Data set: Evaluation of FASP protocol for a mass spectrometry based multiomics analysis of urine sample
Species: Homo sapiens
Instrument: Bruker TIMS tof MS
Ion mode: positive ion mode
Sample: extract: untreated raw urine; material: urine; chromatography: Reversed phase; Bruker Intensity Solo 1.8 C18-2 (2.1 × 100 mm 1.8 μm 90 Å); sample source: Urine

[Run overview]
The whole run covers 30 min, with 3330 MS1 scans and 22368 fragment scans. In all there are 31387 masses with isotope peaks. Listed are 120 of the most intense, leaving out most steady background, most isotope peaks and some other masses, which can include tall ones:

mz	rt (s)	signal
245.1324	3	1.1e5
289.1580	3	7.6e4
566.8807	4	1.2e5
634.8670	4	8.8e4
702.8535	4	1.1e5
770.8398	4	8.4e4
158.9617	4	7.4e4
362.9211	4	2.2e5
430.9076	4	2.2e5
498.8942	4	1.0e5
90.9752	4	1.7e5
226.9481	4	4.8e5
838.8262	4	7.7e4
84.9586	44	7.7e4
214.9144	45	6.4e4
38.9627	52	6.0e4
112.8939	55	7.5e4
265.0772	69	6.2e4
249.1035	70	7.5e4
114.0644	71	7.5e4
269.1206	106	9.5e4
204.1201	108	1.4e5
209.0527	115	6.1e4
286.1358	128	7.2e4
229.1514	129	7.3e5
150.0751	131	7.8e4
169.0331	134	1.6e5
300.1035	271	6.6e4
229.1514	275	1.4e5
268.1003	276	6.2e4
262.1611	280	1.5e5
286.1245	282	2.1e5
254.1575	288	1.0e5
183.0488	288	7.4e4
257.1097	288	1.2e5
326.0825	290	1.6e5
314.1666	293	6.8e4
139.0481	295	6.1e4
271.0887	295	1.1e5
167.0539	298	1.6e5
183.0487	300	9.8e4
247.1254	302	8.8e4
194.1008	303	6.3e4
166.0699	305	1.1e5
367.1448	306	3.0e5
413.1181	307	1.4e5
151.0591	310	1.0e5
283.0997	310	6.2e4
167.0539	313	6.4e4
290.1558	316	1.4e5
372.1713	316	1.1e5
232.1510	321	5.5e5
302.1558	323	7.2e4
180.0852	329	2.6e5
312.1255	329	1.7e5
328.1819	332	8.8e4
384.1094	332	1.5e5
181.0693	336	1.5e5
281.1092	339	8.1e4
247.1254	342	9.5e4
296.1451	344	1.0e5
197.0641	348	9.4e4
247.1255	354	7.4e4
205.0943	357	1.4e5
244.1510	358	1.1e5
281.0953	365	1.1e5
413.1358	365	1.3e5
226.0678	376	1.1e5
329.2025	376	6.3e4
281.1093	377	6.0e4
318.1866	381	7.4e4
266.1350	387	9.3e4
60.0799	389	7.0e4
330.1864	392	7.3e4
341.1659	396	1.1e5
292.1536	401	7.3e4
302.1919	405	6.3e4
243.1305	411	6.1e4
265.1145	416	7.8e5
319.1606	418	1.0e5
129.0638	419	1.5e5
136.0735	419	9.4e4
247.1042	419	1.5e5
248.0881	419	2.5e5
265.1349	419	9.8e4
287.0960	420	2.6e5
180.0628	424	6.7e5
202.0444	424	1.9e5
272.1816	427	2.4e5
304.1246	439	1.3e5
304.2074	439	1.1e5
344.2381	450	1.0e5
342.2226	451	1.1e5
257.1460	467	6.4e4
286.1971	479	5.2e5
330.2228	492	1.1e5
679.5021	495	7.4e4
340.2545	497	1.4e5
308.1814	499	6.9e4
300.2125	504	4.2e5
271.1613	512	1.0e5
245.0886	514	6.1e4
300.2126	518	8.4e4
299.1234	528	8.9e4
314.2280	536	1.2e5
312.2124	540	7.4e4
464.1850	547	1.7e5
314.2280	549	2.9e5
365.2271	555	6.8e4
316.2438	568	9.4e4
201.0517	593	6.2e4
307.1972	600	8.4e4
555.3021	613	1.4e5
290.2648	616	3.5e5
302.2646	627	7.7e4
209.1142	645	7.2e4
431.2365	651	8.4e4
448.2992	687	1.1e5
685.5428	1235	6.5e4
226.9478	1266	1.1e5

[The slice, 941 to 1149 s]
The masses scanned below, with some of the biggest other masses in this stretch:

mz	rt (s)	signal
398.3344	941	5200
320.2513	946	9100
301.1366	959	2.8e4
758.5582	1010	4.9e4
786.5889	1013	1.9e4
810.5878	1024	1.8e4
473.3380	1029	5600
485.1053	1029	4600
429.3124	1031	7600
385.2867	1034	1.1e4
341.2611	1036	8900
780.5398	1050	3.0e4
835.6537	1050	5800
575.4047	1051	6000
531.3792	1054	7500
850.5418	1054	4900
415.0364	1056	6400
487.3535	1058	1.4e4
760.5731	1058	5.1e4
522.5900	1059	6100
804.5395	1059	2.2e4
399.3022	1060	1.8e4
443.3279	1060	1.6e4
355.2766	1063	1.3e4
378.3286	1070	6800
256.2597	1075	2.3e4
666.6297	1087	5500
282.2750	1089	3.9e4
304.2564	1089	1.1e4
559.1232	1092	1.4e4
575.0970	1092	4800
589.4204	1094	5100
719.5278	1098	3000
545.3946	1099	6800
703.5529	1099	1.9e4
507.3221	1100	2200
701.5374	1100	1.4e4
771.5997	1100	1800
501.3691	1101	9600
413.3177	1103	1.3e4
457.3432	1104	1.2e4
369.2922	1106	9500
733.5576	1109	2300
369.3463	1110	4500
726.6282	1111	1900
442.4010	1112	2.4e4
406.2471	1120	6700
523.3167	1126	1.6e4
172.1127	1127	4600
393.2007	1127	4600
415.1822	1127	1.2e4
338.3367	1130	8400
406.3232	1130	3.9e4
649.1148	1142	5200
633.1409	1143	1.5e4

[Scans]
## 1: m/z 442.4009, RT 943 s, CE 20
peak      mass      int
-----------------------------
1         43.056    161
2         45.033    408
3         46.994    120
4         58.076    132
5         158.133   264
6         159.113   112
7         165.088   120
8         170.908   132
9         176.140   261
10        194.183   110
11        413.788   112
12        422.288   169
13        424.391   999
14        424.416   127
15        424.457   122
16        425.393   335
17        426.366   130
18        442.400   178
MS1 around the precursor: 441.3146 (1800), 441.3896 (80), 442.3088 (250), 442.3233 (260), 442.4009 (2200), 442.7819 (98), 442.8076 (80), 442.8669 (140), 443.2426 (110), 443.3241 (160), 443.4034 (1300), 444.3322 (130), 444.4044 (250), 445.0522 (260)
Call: Neutral losses: H2O to 424.391. Small ions: 45.033 C2H5O+, 43.056 C3H7+.

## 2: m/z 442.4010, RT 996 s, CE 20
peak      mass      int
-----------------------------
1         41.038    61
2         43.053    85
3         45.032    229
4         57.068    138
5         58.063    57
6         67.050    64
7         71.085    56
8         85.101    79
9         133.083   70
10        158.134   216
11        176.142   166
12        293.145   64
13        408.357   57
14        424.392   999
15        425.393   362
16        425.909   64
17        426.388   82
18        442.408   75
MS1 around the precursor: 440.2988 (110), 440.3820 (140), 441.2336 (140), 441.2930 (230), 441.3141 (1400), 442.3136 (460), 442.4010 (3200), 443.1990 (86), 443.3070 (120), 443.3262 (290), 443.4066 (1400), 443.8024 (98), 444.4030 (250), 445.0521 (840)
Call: Neutral losses: H2O to 424.392. Small ions: 85.101 C6H13+, 71.085 C5H11+, 58.063 C3H8N+, 57.068 C4H9+, 45.032 C2H5O+, 43.053 C3H7+, 41.038 C3H5+.

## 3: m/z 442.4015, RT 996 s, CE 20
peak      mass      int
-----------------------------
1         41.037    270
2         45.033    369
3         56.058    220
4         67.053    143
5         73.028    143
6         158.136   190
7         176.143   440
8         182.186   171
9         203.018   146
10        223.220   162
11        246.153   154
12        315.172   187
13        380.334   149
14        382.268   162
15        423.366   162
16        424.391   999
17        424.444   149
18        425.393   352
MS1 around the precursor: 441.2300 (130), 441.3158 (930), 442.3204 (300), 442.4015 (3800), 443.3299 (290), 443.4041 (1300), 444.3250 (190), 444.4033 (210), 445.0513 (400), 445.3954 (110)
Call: Best ion formula, uncertain: C30H52NO+. Some main peaks are unassigned, so the spectrum may be mixed.

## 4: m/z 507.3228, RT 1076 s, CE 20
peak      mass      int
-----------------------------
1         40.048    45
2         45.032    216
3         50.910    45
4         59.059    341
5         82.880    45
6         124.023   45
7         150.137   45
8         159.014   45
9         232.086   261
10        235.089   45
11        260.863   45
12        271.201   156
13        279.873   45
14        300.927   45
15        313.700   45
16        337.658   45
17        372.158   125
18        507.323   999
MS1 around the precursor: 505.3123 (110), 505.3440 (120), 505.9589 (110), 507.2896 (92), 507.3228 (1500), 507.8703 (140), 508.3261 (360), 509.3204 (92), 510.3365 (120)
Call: Small ions: 59.059 C2H7N2+, 45.032 C2H5O+.

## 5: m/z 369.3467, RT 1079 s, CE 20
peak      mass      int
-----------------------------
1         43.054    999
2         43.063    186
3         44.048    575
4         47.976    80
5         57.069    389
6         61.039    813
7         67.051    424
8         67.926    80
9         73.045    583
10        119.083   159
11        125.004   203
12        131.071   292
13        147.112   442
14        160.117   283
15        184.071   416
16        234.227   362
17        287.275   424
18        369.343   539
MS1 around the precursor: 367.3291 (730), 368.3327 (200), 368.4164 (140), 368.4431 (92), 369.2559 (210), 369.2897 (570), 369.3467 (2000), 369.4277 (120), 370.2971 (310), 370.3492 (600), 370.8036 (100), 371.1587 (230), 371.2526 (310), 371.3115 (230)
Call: Small ions: 57.069 C4H9+, 44.048 C2H6N+, 43.054 C3H7+.

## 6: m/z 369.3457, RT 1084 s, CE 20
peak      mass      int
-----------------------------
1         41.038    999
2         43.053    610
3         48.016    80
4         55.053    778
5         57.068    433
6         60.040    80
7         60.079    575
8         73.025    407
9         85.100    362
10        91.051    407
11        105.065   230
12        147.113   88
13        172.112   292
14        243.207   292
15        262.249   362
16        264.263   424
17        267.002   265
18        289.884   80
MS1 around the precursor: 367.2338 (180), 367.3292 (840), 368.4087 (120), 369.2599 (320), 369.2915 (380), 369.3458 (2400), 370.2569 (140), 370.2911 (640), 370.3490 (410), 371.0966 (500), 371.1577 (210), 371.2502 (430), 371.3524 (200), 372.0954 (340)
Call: Best ion formula, uncertain: C27H45+. Possibly formed in the source.

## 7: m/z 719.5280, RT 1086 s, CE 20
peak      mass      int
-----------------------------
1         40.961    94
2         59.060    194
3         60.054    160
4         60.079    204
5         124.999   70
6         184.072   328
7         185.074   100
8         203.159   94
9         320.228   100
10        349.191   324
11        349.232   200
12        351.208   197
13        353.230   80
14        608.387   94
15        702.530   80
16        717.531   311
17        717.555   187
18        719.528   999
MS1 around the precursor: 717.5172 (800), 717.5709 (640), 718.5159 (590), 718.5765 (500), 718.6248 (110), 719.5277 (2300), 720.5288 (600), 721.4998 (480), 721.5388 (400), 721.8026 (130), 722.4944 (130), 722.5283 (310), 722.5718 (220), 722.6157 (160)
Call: Small ions: 60.079 C3H10N+, 59.060 C2H7N2+.

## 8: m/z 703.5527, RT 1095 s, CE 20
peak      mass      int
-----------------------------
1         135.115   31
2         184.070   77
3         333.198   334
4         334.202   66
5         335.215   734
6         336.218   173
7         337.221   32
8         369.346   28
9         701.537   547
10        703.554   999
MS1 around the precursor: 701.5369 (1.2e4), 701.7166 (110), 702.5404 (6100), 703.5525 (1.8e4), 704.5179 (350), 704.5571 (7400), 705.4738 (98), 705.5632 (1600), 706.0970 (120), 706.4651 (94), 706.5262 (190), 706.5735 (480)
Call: C45H76NaO4+; most likely C45H76O4 as [M+Na]+. No structure assigned. This scan alone may not settle the call. (p = 0.70).
Assigned peaks: 333.198: C18H30NaO4+ | 335.215: C18H32NaO4+ | 703.554: C45H76NaO4+ (precursor)

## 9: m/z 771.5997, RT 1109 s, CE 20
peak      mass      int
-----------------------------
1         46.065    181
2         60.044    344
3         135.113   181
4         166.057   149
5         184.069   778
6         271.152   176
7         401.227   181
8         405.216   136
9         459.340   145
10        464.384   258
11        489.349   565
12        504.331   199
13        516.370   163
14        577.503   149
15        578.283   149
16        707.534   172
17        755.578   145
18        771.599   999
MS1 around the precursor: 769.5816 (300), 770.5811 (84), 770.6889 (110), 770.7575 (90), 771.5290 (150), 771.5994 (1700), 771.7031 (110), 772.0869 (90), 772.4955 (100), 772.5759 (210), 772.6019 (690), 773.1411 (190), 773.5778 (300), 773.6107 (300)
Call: Small ions: 60.044 C2H6NO+, 46.065 C2H8N+.

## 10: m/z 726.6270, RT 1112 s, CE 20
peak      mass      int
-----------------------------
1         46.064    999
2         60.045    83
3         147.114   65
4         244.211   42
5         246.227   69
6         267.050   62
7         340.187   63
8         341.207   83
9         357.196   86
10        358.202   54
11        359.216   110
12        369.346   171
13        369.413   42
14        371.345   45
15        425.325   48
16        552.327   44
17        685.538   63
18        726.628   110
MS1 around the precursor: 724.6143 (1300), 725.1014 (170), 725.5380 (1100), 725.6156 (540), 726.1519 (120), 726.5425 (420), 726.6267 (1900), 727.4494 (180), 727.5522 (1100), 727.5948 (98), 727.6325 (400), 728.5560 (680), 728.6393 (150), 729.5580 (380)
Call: Small ions: 60.045 C2H6NO+, 46.064 C2H8N+.

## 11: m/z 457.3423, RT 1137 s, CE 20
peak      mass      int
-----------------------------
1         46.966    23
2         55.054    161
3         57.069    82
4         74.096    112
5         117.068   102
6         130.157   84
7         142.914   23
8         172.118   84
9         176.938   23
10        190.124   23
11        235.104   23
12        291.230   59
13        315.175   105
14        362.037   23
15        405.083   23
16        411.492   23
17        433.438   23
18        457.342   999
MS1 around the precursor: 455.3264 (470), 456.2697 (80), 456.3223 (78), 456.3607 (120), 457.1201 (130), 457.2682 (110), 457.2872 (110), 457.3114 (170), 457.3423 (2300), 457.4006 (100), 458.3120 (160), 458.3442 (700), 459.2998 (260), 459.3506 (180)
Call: Small ions: 130.157 C8H20N+, 74.096 C4H12N+, 57.069 C4H9+, 55.054 C4H7+. Formula candidates: C25H49N2O3S+, score 0.10.

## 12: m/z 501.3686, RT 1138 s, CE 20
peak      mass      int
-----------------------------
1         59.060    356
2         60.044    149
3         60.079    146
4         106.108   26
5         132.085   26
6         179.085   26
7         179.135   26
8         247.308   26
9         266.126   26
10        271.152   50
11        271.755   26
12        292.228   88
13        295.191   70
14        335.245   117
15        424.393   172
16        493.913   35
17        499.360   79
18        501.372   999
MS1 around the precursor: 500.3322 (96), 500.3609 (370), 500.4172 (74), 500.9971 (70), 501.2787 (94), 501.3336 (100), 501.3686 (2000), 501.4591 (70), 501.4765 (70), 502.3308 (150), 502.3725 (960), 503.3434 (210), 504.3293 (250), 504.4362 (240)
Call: Small ions: 60.079 C3H10N+, 60.044 C2H6NO+, 59.060 C2H7N2+. Formula candidates: C27H53N2O4S+, score 0.21.

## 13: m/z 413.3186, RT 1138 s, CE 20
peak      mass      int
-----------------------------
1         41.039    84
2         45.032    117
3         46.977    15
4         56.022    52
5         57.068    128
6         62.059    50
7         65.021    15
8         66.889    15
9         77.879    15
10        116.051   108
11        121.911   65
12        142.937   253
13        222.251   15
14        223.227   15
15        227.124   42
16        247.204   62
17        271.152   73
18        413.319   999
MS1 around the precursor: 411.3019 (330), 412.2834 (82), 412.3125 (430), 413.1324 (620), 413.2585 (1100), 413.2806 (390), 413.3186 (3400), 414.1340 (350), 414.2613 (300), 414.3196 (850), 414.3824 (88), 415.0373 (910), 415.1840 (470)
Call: Small ions: 62.059 C2H8NO+, 57.068 C4H9+, 45.032 C2H5O+, 41.039 C3H5+.

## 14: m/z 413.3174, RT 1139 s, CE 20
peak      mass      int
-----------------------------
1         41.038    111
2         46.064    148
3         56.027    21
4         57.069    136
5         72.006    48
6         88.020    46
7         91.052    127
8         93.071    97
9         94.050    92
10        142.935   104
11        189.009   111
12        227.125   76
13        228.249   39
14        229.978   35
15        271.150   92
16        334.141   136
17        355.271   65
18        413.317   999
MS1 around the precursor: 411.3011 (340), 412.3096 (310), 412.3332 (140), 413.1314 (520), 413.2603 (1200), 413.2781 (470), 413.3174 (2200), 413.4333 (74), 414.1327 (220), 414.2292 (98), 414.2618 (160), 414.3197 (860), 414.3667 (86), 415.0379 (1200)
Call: Small ions: 93.071 C7H9+, 72.006 C2H2NO2+, 57.069 C4H9+, 46.064 C2H8N+, 41.038 C3H5+. The spectrum may be mixed.

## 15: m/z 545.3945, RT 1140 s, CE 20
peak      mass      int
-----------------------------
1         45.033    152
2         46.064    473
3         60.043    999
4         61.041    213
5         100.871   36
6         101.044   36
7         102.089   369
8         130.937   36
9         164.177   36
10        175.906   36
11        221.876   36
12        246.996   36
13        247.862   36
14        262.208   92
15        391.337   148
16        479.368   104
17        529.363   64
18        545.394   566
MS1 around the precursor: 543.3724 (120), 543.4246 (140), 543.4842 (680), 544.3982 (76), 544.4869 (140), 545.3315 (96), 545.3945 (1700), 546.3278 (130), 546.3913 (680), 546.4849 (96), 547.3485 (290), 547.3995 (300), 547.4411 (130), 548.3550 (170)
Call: Small ions: 60.043 C2H6NO+, 46.064 C2H8N+, 45.033 C2H5O+.

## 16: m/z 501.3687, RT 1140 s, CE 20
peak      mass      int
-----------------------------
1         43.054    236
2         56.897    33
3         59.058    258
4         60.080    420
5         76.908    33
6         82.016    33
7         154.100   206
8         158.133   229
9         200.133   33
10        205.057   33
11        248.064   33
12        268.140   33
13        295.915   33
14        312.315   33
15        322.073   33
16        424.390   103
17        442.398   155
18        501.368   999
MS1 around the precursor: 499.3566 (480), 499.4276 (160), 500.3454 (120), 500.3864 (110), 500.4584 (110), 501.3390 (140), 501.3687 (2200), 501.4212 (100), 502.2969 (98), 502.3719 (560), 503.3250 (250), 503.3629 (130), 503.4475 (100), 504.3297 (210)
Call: Small ions: 60.080 C3H10N+, 43.054 C3H7+.

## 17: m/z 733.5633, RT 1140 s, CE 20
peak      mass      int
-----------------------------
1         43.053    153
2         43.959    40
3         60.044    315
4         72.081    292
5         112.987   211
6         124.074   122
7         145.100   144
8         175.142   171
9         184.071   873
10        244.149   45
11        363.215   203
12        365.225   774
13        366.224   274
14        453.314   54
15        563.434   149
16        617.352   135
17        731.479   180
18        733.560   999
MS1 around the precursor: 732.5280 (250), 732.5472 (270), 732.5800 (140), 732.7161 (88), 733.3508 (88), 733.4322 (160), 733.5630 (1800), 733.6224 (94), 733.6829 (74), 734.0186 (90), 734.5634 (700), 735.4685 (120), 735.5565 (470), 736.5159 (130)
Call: Small ions: 72.081 C4H10N+, 60.044 C2H6NO+, 43.053 C3H7+.

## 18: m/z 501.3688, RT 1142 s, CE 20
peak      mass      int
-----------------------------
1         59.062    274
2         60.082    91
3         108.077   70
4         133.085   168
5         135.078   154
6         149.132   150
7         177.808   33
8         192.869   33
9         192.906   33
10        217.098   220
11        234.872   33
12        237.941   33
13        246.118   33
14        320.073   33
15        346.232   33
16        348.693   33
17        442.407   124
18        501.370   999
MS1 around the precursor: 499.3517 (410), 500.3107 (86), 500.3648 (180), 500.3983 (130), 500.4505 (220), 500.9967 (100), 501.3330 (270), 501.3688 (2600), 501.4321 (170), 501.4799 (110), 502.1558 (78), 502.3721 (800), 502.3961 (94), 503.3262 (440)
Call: Small ions: 60.082 C3H10N+, 59.062 C2H7N2+.

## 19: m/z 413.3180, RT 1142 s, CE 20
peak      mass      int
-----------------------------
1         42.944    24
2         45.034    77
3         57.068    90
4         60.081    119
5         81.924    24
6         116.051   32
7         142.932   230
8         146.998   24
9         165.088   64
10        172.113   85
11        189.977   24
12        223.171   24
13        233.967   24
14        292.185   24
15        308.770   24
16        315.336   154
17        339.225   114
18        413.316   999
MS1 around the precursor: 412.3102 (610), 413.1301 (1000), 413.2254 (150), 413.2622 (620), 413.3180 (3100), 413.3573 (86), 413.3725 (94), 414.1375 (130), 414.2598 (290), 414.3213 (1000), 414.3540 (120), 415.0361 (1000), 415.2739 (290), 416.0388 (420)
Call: Small ions: 60.081 C3H10N+, 57.068 C4H9+, 45.034 C2H5O+.

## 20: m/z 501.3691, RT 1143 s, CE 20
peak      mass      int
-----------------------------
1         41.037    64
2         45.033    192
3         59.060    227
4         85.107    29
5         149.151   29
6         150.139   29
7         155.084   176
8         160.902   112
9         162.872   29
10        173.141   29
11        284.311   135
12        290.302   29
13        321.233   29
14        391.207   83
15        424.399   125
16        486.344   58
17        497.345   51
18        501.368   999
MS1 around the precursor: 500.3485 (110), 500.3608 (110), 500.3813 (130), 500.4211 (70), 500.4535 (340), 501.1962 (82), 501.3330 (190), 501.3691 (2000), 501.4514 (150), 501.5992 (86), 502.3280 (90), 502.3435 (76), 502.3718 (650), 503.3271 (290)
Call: Small ions: 59.060 C2H7N2+, 45.033 C2H5O+, 41.037 C3H5+.

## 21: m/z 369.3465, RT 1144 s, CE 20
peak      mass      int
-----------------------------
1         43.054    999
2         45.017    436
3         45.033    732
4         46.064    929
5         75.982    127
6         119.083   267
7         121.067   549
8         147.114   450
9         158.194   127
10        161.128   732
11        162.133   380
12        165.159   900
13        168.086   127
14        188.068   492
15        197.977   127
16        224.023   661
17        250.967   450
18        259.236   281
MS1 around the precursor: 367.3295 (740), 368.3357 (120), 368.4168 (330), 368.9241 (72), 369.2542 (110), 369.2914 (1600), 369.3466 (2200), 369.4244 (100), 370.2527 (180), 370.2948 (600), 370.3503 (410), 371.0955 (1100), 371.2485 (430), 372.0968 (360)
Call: Small ions: 46.064 C2H8N+, 45.033 C2H5O+, 43.054 C3H7+.

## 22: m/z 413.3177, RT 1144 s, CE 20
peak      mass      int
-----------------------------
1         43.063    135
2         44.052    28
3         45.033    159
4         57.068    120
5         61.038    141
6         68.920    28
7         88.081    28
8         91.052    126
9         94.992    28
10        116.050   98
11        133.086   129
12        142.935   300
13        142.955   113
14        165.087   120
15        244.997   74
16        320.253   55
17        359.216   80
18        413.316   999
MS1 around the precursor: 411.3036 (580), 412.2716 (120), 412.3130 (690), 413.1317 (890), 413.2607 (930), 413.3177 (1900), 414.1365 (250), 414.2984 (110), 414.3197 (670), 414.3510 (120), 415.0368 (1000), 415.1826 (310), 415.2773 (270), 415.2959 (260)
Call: Small ions: 57.068 C4H9+, 45.033 C2H5O+. The spectrum may be mixed.

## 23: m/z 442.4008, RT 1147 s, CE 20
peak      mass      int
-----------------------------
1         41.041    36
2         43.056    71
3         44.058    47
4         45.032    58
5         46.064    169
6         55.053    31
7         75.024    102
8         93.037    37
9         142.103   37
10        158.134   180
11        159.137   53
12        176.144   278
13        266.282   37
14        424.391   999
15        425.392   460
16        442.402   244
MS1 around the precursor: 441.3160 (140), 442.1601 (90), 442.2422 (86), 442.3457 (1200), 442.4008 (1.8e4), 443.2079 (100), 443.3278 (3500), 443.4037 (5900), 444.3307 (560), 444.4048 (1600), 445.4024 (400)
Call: Neutral losses: H2O to 424.391. Small ions: 46.064 C2H8N+, 45.032 C2H5O+, 43.056 C3H7+.

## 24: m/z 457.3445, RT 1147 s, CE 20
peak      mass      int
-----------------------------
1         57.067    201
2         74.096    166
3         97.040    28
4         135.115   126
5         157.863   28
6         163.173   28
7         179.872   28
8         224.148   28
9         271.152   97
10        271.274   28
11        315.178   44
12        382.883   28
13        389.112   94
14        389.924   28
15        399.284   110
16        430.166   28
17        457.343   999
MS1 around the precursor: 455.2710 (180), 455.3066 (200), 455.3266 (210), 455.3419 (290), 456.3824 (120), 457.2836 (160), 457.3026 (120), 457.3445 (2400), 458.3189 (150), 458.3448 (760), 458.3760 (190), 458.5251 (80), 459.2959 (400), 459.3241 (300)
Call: Small ions: 97.040 C4H5N2O+, 74.096 C4H12N+.

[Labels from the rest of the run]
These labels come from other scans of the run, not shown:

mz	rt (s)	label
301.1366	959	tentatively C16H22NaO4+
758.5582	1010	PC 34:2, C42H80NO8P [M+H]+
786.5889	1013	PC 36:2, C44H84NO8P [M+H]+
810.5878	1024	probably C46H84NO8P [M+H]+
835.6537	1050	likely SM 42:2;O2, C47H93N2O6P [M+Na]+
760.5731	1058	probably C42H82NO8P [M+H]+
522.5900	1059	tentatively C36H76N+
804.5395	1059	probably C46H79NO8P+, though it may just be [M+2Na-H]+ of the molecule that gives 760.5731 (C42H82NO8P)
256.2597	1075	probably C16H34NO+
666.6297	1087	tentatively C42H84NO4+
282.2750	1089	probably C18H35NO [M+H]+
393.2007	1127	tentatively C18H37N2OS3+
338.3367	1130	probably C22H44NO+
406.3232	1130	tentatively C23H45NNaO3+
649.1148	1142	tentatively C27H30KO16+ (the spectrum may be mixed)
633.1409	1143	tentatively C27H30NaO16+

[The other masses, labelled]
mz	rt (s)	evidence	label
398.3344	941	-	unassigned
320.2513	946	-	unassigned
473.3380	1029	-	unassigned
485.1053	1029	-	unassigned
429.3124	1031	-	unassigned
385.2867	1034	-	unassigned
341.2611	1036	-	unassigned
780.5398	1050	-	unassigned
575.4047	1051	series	likely an ethoxylated polymer, one of a series 44.026 Da apart in neutral mass
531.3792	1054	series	likely an ethoxylated polymer, one of a series 44.026 Da apart in neutral mass
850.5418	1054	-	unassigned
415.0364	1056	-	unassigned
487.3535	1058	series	likely an ethoxylated polymer, one of a series 44.026 Da apart in neutral mass
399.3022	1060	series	likely an ethoxylated polymer, one of a series 44.026 Da apart in neutral mass
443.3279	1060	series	likely an ethoxylated polymer, one of a series 44.026 Da apart in neutral mass
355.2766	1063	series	likely an ethoxylated polymer, one of a series 44.026 Da apart in neutral mass
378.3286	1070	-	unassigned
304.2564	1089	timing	probably [M+Na]+ of the molecule that gives 282.2750 (C18H35NO)
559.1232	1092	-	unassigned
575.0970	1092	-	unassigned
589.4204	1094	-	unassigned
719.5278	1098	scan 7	unassigned
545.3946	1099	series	likely an ethoxylated polymer, one of a series 44.026 Da apart in neutral mass
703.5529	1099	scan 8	probably C45H76O4 [M+Na]+
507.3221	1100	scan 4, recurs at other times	unassigned (perhaps background, or a peak's tail)
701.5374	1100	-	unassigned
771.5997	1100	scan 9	unassigned
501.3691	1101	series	likely an ethoxylated polymer, one of a series 44.026 Da apart in neutral mass
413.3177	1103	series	likely an ethoxylated polymer, one of a series 44.026 Da apart in neutral mass
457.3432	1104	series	likely an ethoxylated polymer, one of a series 44.026 Da apart in neutral mass
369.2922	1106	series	likely an ethoxylated polymer, one of a series 44.026 Da apart in neutral mass
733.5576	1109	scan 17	unassigned
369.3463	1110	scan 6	tentatively C27H45+
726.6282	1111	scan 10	unassigned
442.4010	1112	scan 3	tentatively C30H52NO+ (the spectrum may be mixed)
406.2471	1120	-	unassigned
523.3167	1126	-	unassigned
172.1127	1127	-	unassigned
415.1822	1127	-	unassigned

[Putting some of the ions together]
- At 1089 s, 2 masses probably come from one molecule, C18H35NO: 282.2750 [M+H]+ and 304.2564 [M+Na]+.